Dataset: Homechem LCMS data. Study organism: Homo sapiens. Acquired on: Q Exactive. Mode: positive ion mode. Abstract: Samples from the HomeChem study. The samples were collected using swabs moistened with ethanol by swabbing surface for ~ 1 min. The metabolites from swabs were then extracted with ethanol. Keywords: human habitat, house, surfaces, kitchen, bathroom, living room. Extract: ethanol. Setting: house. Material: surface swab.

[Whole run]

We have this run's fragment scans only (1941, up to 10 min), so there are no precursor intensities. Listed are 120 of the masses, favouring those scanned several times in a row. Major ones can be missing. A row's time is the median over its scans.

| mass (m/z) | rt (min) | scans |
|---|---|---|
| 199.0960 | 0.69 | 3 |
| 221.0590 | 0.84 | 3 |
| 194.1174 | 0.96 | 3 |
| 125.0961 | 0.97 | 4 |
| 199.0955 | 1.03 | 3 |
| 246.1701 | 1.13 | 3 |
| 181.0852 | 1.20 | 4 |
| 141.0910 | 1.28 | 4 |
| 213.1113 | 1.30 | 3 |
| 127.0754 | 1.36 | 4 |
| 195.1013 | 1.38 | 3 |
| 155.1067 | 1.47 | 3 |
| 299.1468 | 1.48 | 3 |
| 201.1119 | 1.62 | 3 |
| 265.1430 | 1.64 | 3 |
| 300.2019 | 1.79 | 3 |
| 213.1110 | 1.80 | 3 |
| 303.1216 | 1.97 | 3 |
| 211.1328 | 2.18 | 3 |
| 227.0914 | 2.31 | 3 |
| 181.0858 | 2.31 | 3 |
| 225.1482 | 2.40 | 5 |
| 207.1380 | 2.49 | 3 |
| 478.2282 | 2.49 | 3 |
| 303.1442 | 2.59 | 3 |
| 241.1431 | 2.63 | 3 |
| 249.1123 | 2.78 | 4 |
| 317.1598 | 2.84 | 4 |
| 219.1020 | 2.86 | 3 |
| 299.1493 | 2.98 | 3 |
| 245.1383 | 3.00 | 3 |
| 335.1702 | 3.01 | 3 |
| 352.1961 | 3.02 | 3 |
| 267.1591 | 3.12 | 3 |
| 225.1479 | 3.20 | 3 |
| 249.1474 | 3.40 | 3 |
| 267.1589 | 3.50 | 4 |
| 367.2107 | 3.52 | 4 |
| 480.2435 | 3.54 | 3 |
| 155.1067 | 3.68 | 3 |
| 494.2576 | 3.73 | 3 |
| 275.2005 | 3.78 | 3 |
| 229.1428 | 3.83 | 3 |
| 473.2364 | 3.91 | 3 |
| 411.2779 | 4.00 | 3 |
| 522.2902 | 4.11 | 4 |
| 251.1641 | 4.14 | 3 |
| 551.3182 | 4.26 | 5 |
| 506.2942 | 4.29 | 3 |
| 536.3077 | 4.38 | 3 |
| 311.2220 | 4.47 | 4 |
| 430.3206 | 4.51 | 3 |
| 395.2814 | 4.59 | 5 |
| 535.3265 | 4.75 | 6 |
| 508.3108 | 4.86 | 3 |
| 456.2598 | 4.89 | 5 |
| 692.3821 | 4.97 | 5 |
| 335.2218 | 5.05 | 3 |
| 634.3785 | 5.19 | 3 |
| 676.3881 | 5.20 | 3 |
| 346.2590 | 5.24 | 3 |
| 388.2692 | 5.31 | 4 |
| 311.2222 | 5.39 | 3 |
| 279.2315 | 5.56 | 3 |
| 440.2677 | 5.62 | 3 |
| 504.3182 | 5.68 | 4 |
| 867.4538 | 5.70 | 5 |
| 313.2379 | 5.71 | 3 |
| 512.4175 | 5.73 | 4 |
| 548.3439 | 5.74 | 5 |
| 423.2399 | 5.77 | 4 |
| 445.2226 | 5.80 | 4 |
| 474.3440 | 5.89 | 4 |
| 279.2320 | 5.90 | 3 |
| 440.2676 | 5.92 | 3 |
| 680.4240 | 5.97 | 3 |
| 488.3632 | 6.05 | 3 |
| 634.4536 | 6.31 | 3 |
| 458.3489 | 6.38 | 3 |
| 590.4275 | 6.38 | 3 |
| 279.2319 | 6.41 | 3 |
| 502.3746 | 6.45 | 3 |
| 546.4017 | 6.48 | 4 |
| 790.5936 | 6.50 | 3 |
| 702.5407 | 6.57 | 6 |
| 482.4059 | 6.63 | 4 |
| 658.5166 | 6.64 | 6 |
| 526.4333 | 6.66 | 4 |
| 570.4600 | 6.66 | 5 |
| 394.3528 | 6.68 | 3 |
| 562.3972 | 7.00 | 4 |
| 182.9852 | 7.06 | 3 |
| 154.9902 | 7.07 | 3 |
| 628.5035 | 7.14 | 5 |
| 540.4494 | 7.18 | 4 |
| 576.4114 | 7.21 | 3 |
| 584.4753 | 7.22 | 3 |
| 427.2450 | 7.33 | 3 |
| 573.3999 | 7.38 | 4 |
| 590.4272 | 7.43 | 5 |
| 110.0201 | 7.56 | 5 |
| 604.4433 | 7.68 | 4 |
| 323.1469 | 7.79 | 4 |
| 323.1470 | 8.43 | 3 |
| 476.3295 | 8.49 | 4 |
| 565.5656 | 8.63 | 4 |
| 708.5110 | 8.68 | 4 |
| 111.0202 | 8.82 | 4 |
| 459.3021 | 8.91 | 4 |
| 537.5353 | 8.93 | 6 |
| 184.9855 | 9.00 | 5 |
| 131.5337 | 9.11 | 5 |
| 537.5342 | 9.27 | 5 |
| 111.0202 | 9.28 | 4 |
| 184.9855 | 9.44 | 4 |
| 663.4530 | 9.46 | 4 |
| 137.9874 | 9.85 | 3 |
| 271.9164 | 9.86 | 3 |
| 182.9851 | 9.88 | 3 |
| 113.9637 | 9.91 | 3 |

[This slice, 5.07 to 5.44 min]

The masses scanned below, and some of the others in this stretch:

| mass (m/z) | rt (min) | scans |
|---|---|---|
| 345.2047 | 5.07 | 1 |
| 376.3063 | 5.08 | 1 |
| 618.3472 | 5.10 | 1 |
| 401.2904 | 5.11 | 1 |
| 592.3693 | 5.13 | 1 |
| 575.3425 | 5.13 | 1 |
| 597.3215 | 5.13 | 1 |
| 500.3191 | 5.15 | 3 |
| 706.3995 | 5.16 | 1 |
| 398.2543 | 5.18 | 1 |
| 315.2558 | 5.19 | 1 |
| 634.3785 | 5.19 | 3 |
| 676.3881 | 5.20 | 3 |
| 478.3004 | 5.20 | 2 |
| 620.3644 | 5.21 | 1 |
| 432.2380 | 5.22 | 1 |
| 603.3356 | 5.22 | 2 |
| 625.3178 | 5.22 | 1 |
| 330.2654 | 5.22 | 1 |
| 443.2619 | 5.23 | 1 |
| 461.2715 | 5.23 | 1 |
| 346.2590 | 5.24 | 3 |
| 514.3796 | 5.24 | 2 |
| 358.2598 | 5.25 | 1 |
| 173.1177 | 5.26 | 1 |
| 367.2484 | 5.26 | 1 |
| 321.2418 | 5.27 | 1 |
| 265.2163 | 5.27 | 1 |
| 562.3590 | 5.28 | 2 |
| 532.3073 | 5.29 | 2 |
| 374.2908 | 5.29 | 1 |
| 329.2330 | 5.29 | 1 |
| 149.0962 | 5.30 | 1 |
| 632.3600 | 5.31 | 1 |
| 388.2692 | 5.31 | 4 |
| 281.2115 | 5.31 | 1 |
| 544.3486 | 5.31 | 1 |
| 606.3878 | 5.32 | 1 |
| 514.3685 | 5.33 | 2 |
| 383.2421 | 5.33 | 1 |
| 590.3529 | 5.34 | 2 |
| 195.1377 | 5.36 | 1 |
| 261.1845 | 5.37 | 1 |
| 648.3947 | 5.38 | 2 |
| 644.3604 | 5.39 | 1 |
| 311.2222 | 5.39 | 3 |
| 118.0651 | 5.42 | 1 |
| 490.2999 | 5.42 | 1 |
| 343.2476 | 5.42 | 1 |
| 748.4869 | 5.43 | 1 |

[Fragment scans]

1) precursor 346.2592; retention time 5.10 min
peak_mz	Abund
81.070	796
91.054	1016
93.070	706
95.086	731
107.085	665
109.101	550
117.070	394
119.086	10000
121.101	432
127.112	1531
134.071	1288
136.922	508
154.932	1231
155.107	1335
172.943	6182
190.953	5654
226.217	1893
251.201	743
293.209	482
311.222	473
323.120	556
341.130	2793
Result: Ion C18H36NO5+, likely [M+NH4]+ of C18H32O5; structure open.

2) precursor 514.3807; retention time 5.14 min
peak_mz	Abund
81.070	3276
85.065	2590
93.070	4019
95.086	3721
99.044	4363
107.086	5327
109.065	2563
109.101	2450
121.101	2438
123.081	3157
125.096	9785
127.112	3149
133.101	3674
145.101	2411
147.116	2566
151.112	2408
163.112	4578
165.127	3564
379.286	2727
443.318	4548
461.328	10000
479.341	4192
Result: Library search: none. No confident formula. Small ions: 165.127 C11H17O+, 163.112 C11H15O+, 151.112 C10H15O+, 147.116 C11H15+, 145.101 C11H13+, 133.101 C10H13+, 127.112 C8H15O+, 109.101 C8H13+, 109.065 C7H9O+, 107.086 C8H11+, 99.044 C5H7O2+, 95.086 C7H11+, 93.070 C7H9+, 85.065 C5H9O+, 81.070 C6H9+.

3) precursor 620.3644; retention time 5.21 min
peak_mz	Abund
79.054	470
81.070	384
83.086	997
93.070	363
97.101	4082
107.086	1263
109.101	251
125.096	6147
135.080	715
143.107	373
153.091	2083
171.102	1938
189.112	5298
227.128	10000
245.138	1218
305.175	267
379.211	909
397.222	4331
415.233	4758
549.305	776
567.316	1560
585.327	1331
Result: Ion formula probably C30H54NO12+.
Peak formulas, by exact mass: 79.054 = C6H7+ | 83.086 = C6H11+ | 97.101 = C7H13+ | 107.086 = C8H11+ | 153.091 = C9H13O2+ | 171.102 = C9H15O3+ | 189.112 = C9H17O4+ | 227.128 = C12H19O4+ | 245.138 = C12H21O5+ | 397.222 = C21H33O7+ | 415.233 = C21H35O8+ | 549.305 = C30H45O9+ | 567.316 = C30H47O10+ loss of 2 H2O + NH3 | 585.327 = C30H49O11+ loss of H2O + NH3

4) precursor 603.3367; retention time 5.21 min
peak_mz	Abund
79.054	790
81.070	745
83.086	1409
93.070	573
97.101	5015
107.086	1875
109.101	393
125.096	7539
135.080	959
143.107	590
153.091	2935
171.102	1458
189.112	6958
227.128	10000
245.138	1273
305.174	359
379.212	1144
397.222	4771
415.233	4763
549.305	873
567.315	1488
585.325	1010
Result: Ion formula probably C30H51O12+.
Peak formulas, by exact mass: 79.054 = C6H7+ | 81.070 = C6H9+ | 83.086 = C6H11+ | 93.070 = C7H9+ | 97.101 = C7H13+ | 107.086 = C8H11+ | 143.107 = C8H15O2+ | 153.091 = C9H13O2+ | 171.102 = C9H15O3+ | 189.112 = C9H17O4+ | 227.128 = C12H19O4+ | 245.138 = C12H21O5+ | 379.212 = C21H31O6+ | 397.222 = C21H33O7+ | 415.233 = C21H35O8+ loss of C9H16O4 | 549.305 = C30H45O9+ loss of 3 H2O | 567.315 = C30H47O10+ loss of 2 H2O

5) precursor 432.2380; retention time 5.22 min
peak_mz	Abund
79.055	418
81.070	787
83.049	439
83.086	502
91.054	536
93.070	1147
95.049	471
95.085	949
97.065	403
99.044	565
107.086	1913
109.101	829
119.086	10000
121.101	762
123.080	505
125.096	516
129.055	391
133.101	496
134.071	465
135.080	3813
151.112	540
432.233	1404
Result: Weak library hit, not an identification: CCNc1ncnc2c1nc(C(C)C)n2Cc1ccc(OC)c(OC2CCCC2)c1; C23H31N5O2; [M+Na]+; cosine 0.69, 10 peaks. Ranked ion formulas (unconfirmed): C24H34NO6+, score 0.88. Under C24H34NO6+: peaks explained: 151.112 C10H15O+, 133.101 C10H13+, 119.086 C9H11+, 109.101 C8H13+, 107.086 C8H11+, 99.044 C5H7O2+, 97.065 C6H9O+, 95.085 C7H11+, 95.049 C6H7O+, 93.070 C7H9+, 91.054 C7H7+, 83.086 C6H11+, 83.049 C5H7O+, 81.070 C6H9+, 79.055 C6H7+.

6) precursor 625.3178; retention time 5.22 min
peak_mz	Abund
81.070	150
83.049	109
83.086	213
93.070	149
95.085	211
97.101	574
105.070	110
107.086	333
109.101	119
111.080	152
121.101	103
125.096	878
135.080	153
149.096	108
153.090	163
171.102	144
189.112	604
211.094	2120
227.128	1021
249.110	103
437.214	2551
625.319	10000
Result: Ion formula probably C30H50NaO12+.
Peak formulas, by exact mass: 81.070 = C6H9+ | 83.049 = C5H7O+ | 83.086 = C6H11+ | 93.070 = C7H9+ | 95.085 = C7H11+ | 97.101 = C7H13+ | 105.070 = C8H9+ | 107.086 = C8H11+ | 109.101 = C8H13+ | 111.080 = C7H11O+ | 149.096 = C10H13O+ | 153.090 = C9H13O2+ | 171.102 = C9H15O3+ | 189.112 = C9H17O4+ | 211.094 = C9H16NaO4+ | 227.128 = C12H19O4+ | 249.110 = C12H18NaO4+ | 437.214 = C21H34NaO8+ loss of C9H16O4 | 625.319 = C30H50NaO12+ (precursor)

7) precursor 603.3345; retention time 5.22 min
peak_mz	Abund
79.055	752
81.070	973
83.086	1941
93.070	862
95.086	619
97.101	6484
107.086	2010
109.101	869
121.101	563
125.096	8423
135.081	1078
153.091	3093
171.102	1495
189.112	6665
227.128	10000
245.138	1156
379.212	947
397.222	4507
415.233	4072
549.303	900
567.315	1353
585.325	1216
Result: Ion formula probably C30H51O12+.
Peak formulas, by exact mass: 79.055 = C6H7+ | 81.070 = C6H9+ | 83.086 = C6H11+ | 93.070 = C7H9+ | 95.086 = C7H11+ | 97.101 = C7H13+ | 107.086 = C8H11+ | 109.101 = C8H13+ | 153.091 = C9H13O2+ | 171.102 = C9H15O3+ | 189.112 = C9H17O4+ | 227.128 = C12H19O4+ | 245.138 = C12H21O5+ | 379.212 = C21H31O6+ | 397.222 = C21H33O7+ | 415.233 = C21H35O8+ loss of C9H16O4 | 567.315 = C30H47O10+ loss of 2 H2O

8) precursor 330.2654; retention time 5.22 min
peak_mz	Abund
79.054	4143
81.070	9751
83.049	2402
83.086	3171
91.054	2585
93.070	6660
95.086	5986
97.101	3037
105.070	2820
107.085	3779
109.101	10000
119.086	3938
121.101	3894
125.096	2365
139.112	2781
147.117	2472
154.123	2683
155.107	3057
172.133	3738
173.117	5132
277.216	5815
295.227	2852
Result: The ion is C18H36NO4+. (p = 1.00).
Peak formulas, by exact mass: 79.054 = C6H7+ | 81.070 = C6H9+ | 83.049 = C5H7O+ | 83.086 = C6H11+ | 91.054 = C7H7+ | 93.070 = C7H9+ | 95.086 = C7H11+ | 97.101 = C7H13+ | 105.070 = C8H9+ | 107.085 = C8H11+ | 109.101 = C8H13+ | 119.086 = C9H11+ | 139.112 = C9H15O+ loss of C9H21NO3 | 147.117 = C11H15+ | 154.123 = C9H16NO+ loss of C9H20O3 | 155.107 = C9H15O2+ loss of C9H21NO2 | 172.133 = C9H18NO2+ loss of C9H18O2 | 173.117 = C9H17O3+ loss of C9H19NO | 277.216 = C18H29O2+ loss of 2 H2O + NH3 | 295.227 = C18H31O3+ loss of H2O + NH3

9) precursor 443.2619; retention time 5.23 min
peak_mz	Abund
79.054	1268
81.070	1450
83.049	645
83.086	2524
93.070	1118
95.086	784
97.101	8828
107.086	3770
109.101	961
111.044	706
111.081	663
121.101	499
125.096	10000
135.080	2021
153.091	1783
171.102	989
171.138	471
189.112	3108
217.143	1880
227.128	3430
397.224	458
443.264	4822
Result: The ion is C23H39O8+. (p = 0.94).
Peak formulas, by exact mass: 79.054 = C6H7+ | 81.070 = C6H9+ | 83.049 = C5H7O+ | 83.086 = C6H11+ | 93.070 = C7H9+ | 95.086 = C7H11+ | 97.101 = C7H13+ | 107.086 = C8H11+ | 109.101 = C8H13+ | 111.044 = C6H7O2+ | 111.081 = C7H11O+ | 153.091 = C9H13O2+ | 171.102 = C9H15O3+ | 171.138 = C10H19O2+ | 189.112 = C9H17O4+ | 217.143 = C11H21O4+ | 227.128 = C12H19O4+ | 443.264 = C23H39O8+ (precursor)

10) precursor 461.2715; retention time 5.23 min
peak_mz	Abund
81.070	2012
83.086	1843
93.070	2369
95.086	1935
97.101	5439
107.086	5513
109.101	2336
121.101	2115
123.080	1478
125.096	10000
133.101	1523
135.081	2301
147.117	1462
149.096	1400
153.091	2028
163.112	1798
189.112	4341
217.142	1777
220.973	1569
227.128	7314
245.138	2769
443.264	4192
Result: Ion formula probably C19H37N6O7+. The call may need more than this one scan. (p = 0.66).
Chance of each structure for C19H33N5O7 [M+NH4]+: CC(=O)NC(C)C(=O)NC(C)C(=O)NC(C)C(=O)NC(C(=O)NC(C)C(=O)O)C(C)C (in silico): 0.10 | other: 0.90
Peak formulas, by exact mass: 81.070 = C6H9+ | 83.086 = C6H11+ | 93.070 = C7H9+ | 95.086 = C7H11+ | 97.101 = C7H13+ | 107.086 = C8H11+ | 109.101 = C8H13+ | 133.101 = C10H13+ | 147.117 = C11H15+ | 149.096 = C10H13O+ | 153.091 = C9H13O2+ | 163.112 = C11H15O+ | 189.112 = C9H17O4+ | 217.142 = C11H21O4+ | 227.128 = C12H19O4+ | 245.138 = C12H21O5+

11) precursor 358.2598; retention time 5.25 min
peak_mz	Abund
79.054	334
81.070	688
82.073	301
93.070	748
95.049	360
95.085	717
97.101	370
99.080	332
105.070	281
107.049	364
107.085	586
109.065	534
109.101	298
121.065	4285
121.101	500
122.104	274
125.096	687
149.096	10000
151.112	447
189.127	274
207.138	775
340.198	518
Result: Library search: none. Ranked ion formulas (unconfirmed): C19H36NO5+, score 0.61. Under C19H36NO5+: fragments: 151.112 C10H15O+, 149.096 C10H13O+, 121.065 C8H9O+, 109.065 C7H9O+, 107.085 C8H11+, 95.085 C7H11+, 93.070 C7H9+, 81.070 C6H9+.

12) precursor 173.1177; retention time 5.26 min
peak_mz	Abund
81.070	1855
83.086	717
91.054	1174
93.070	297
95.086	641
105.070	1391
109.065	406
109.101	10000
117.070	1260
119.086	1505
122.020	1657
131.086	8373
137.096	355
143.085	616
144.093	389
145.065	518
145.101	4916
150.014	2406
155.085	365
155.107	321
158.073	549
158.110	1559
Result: Ion C9H17O3+, likely [M+H]+ of C9H16O3; structure open.

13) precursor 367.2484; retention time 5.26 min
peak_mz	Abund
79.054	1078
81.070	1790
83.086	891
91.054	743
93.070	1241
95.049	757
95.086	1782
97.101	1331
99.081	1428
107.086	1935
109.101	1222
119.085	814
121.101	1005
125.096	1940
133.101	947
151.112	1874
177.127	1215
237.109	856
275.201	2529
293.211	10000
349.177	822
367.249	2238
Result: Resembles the [M+H-H2O]+ spectrum of FA 18:2;O3 (m/z 311.2217); the precursor differs by +C3H4O. That gives C21H35O5+. Treat the relationship as a lead only.
Peak formulas, by exact mass: 79.054 = C6H7+ | 81.070 = C6H9+ | 83.086 = C6H11+ | 91.054 = C7H7+ | 93.070 = C7H9+ | 95.049 = C6H7O+ | 95.086 = C7H11+ | 97.101 = C7H13+ | 107.086 = C8H11+ | 109.101 = C8H13+ | 119.085 = C9H11+ | 133.101 = C10H13+ | 151.112 = C10H15O+ | 177.127 = C12H17O+ loss of C9H18O4 | 275.201 = C18H27O2+ loss of C3H8O3 | 293.211 = C18H29O3+ loss of C3H6O2 | 367.249 = C21H35O5+ (precursor)

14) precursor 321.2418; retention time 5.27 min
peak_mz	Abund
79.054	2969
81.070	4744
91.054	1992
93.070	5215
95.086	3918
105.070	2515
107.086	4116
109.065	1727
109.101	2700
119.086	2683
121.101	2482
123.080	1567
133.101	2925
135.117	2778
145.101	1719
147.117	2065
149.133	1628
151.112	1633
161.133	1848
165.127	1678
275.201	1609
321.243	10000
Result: The ion is C20H33O3+. (p = 1.00).
Peak formulas, by exact mass: 79.054 = C6H7+ | 81.070 = C6H9+ | 91.054 = C7H7+ | 93.070 = C7H9+ | 95.086 = C7H11+ | 105.070 = C8H9+ | 107.086 = C8H11+ | 109.065 = C7H9O+ | 109.101 = C8H13+ | 119.086 = C9H11+ | 133.101 = C10H13+ loss of C10H20O3 | 135.117 = C10H15+ loss of C10H18O3 | 145.101 = C11H13+ loss of C9H20O3 | 147.117 = C11H15+ loss of C9H18O3 | 149.133 = C11H17+ loss of C9H16O3 | 151.112 = C10H15O+ loss of C10H18O2 | 161.133 = C12H17+ loss of C8H16O3 | 165.127 = C11H17O+ loss of C9H16O2 | 275.201 = C18H27O2+ loss of C2H6O | 321.243 = C20H33O3+ (precursor)

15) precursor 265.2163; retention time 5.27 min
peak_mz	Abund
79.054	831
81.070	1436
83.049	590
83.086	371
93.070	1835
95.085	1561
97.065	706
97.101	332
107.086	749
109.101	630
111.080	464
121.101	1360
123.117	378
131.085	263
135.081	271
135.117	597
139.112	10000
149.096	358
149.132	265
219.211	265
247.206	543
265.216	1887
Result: The ion is C17H29O2+. (p = 1.00).
Peak formulas, by exact mass: 79.054 = C6H7+ loss of C11H22O2 | 81.070 = C6H9+ loss of C11H20O2 | 83.049 = C5H7O+ loss of C12H22O | 93.070 = C7H9+ loss of C10H20O2 | 95.085 = C7H11+ loss of C10H18O2 | 97.065 = C6H9O+ loss of C11H20O | 107.086 = C8H11+ loss of C9H18O2 | 109.101 = C8H13+ loss of C9H16O2 | 111.080 = C7H11O+ loss of C10H18O | 135.117 = C10H15+ loss of C7H14O2 | 139.112 = C9H15O+ loss of C8H14O | 247.206 = C17H27O+ loss of H2O | 265.216 = C17H29O2+ (precursor)

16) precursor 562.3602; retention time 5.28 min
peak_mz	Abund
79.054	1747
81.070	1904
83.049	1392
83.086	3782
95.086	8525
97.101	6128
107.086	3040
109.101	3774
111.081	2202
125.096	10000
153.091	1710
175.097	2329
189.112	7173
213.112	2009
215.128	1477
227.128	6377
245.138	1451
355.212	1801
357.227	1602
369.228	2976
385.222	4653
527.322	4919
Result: Ion formula probably C28H52NO10+.
Peak formulas, by exact mass: 79.054 = C6H7+ | 81.070 = C6H9+ | 83.049 = C5H7O+ | 83.086 = C6H11+ | 95.086 = C7H11+ | 97.101 = C7H13+ | 107.086 = C8H11+ | 109.101 = C8H13+ | 111.081 = C7H11O+ | 153.091 = C9H13O2+ | 175.097 = C8H15O4+ | 189.112 = C9H17O4+ | 213.112 = C11H17O4+ | 215.128 = C11H19O4+ | 227.128 = C12H19O4+ | 245.138 = C12H21O5+ | 355.212 = C19H31O6+ | 357.227 = C19H33O6+ | 369.228 = C20H33O6+ loss of C8H19NO4 | 385.222 = C20H33O7+ loss of C8H19NO3 | 527.322 = C28H47O9+ loss of H2O + NH3

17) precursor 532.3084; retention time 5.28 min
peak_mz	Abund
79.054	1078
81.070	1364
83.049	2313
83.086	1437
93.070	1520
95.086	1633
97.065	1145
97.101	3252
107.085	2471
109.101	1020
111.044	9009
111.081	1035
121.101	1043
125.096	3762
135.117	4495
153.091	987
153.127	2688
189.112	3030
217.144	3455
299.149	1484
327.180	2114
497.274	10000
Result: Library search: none. No confident formula. Small ions: 153.127 C10H17O+, 153.091 C9H13O2+, 135.117 C10H15+, 111.081 C7H11O+, 111.044 C6H7O2+, 109.101 C8H13+, 107.085 C8H11+, 97.101 C7H13+, 97.065 C6H9O+, 95.086 C7H11+, 93.070 C7H9+, 83.086 C6H11+, 83.049 C5H7O+, 81.070 C6H9+, 79.054 C6H7+.

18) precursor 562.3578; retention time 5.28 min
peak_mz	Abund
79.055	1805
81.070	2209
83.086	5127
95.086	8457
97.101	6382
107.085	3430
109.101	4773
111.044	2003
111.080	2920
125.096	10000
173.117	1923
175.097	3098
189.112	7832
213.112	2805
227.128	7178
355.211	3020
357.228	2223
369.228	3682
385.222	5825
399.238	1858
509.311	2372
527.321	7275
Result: Ion formula probably C28H52NO10+.
Peak formulas, by exact mass: 79.055 = C6H7+ | 81.070 = C6H9+ | 83.086 = C6H11+ | 95.086 = C7H11+ | 97.101 = C7H13+ | 107.085 = C8H11+ | 109.101 = C8H13+ | 111.044 = C6H7O2+ | 111.080 = C7H11O+ | 173.117 = C9H17O3+ | 175.097 = C8H15O4+ | 189.112 = C9H17O4+ | 213.112 = C11H17O4+ | 227.128 = C12H19O4+ | 355.211 = C19H31O6+ | 357.228 = C19H33O6+ | 369.228 = C20H33O6+ loss of C8H19NO4 | 385.222 = C20H33O7+ loss of C8H19NO3 | 399.238 = C21H35O7+ loss of C7H17NO3 | 509.311 = C28H45O8+ loss of 2 H2O + NH3 | 527.321 = C28H47O9+ loss of H2O + NH3

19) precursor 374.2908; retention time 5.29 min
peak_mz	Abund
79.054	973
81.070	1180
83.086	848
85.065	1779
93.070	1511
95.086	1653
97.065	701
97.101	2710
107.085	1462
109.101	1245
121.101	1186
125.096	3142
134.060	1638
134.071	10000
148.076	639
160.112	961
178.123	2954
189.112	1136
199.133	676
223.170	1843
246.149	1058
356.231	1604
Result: Ion C20H40NO5+, likely [M+H]+ of C20H39NO5; structure open. A better scan would help confirm this. (p = 0.72).
Peak formulas, by exact mass: 79.054 = C6H7+ | 81.070 = C6H9+ | 83.086 = C6H11+ | 85.065 = C5H9O+ | 93.070 = C7H9+ | 95.086 = C7H11+ | 97.065 = C6H9O+ | 97.101 = C7H13+ | 107.085 = C8H11+ | 109.101 = C8H13+ | 134.060 = C8H8NO+ | 148.076 = C9H10NO+ | 160.112 = C11H14N+ | 178.123 = C11H16NO+ | 189.112 = C9H17O4+ loss of C11H23NO | 199.133 = C11H19O3+ loss of C9H21NO2

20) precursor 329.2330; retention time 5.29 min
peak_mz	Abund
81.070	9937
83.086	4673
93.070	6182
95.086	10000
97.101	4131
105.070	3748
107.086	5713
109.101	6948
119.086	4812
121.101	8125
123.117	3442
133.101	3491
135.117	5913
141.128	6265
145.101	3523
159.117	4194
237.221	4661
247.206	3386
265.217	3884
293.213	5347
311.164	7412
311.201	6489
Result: Comes out with scan 1, and together they fit one molecule, C18H32O5, as [M+NH4]+ there and [M+H]+ here. The ion is then C18H33O5+.
Peak formulas, by exact mass: 81.070 = C6H9+ | 83.086 = C6H11+ | 93.070 = C7H9+ | 95.086 = C7H11+ | 97.101 = C7H13+ | 105.070 = C8H9+ | 107.086 = C8H11+ | 109.101 = C8H13+ | 119.086 = C9H11+ | 123.117 = C9H15+ | 133.101 = C10H13+ | 135.117 = C10H15+ loss of C8H18O5 | 141.128 = C9H17O+ loss of C9H16O4 | 145.101 = C11H13+ | 159.117 = C12H15+ | 237.221 = C16H29O+ loss of C2H4O4 | 247.206 = C17H27O+

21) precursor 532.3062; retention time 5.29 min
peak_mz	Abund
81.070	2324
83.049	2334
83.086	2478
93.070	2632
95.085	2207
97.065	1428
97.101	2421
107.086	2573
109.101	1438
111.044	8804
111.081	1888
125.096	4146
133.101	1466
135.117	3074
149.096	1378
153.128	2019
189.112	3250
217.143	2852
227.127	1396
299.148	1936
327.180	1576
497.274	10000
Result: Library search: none. No confident formula. Small ions: 153.128 C10H17O+, 149.096 C10H13O+, 135.117 C10H15+, 133.101 C10H13+, 111.081 C7H11O+, 111.044 C6H7O2+, 109.101 C8H13+, 107.086 C8H11+, 97.101 C7H13+, 97.065 C6H9O+, 95.085 C7H11+, 93.070 C7H9+, 83.086 C6H11+, 83.049 C5H7O+, 81.070 C6H9+.

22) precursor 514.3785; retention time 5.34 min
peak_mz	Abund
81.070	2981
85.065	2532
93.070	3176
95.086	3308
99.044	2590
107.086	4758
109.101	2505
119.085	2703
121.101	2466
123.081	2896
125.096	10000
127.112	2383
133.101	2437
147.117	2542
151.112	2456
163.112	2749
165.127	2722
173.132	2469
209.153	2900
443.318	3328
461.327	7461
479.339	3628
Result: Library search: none. No confident formula. Small ions: 173.132 C13H17+, 165.127 C11H17O+, 163.112 C11H15O+, 151.112 C10H15O+, 147.117 C11H15+, 133.101 C10H13+, 127.112 C8H15O+, 119.085 C9H11+, 109.101 C8H13+, 107.086 C8H11+, 99.044 C5H7O2+, 95.086 C7H11+, 93.070 C7H9+, 85.065 C5H9O+, 81.070 C6H9+.

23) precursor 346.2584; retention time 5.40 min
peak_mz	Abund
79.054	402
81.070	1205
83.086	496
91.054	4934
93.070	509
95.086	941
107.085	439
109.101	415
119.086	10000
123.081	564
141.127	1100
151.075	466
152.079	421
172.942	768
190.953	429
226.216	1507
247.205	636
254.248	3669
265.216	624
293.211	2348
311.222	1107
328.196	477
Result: The ion is C18H36NO5+. (p = 0.96).
Peak formulas, by exact mass: 79.054 = C6H7+ | 81.070 = C6H9+ | 83.086 = C6H11+ | 91.054 = C7H7+ | 93.070 = C7H9+ | 95.086 = C7H11+ | 107.085 = C8H11+ | 109.101 = C8H13+ | 119.086 = C9H11+ | 141.127 = C9H17O+ | 151.075 = C9H11O2+ | 226.216 = C14H28NO+ loss of C4H8O4 | 247.205 = C17H27O+ | 254.248 = C16H32NO+ loss of C2H4O4 | 265.216 = C17H29O2+ | 293.211 = C18H29O3+ loss of 2 H2O + NH3 | 311.222 = C18H31O4+ loss of H2O + NH3

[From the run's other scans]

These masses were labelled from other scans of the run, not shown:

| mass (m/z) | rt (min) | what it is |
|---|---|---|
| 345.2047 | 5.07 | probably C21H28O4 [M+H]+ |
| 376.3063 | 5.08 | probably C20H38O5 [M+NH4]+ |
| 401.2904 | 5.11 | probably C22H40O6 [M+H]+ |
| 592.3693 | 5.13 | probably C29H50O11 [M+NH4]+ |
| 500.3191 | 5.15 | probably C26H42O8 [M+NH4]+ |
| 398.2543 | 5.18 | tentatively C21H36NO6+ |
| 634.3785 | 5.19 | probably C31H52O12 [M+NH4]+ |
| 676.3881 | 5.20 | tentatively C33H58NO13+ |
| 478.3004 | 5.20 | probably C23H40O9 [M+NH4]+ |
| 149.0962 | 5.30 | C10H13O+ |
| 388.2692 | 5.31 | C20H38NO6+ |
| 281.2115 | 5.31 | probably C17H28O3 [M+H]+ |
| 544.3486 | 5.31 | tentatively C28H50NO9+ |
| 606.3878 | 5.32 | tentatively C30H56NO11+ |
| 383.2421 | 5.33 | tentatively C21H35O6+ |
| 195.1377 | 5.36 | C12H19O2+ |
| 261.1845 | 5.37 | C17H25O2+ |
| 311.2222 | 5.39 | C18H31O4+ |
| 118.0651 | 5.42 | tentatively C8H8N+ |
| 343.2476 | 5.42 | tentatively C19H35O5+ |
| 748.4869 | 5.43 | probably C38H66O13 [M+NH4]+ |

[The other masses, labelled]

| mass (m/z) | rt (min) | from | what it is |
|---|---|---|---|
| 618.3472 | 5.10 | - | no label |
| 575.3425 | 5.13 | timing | probably [M+H]+ of the molecule that gives 592.3693 (C29H50O11) |
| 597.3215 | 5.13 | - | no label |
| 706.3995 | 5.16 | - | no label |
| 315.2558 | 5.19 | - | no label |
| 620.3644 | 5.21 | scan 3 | tentatively C30H54NO12+ |
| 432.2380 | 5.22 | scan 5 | no label |
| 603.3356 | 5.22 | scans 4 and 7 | tentatively C30H51O12+ |
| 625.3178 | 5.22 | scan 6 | tentatively C30H50NaO12+ |
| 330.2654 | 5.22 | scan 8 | C18H36NO4+ |
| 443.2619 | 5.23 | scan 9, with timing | probably [M+H-H2O]+ of the molecule that gives 478.3004 (C23H40O9) |
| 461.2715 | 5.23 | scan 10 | tentatively C19H37N6O7+ |
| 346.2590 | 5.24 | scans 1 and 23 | probably C18H32O5 [M+NH4]+ |
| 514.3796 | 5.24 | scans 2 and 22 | no label |
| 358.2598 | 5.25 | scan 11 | no label |
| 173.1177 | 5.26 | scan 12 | probably C9H16O3 [M+H]+ |
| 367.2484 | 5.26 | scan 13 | C21H35O5+ |
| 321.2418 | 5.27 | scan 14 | C20H33O3+ |
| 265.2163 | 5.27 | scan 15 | C17H29O2+ |
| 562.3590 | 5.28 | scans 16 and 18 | tentatively C28H52NO10+ |
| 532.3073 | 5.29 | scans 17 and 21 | no label |
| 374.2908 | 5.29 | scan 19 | probably C20H39NO5 [M+H]+ |
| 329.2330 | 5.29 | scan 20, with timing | probably [M+H]+ of the molecule that gives 346.2590 (C18H32O5) |
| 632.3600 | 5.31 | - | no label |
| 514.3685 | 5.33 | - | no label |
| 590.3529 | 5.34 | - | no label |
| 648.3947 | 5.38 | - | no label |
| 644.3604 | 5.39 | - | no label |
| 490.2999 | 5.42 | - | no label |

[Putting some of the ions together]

- At 5.13 min, 2 masses probably come from one molecule, C29H50O11: 592.3693 [M+NH4]+ and 575.3425 [M+H]+.
- At 5.20 min, 2 masses probably come from one molecule, C23H40O9: 478.3004 [M+NH4]+ and 443.2619 [M+H-H2O]+.
- At 5.24 min, 2 masses probably come from one molecule, C18H32O5: 346.2590 [M+NH4]+ and 329.2330 [M+H]+.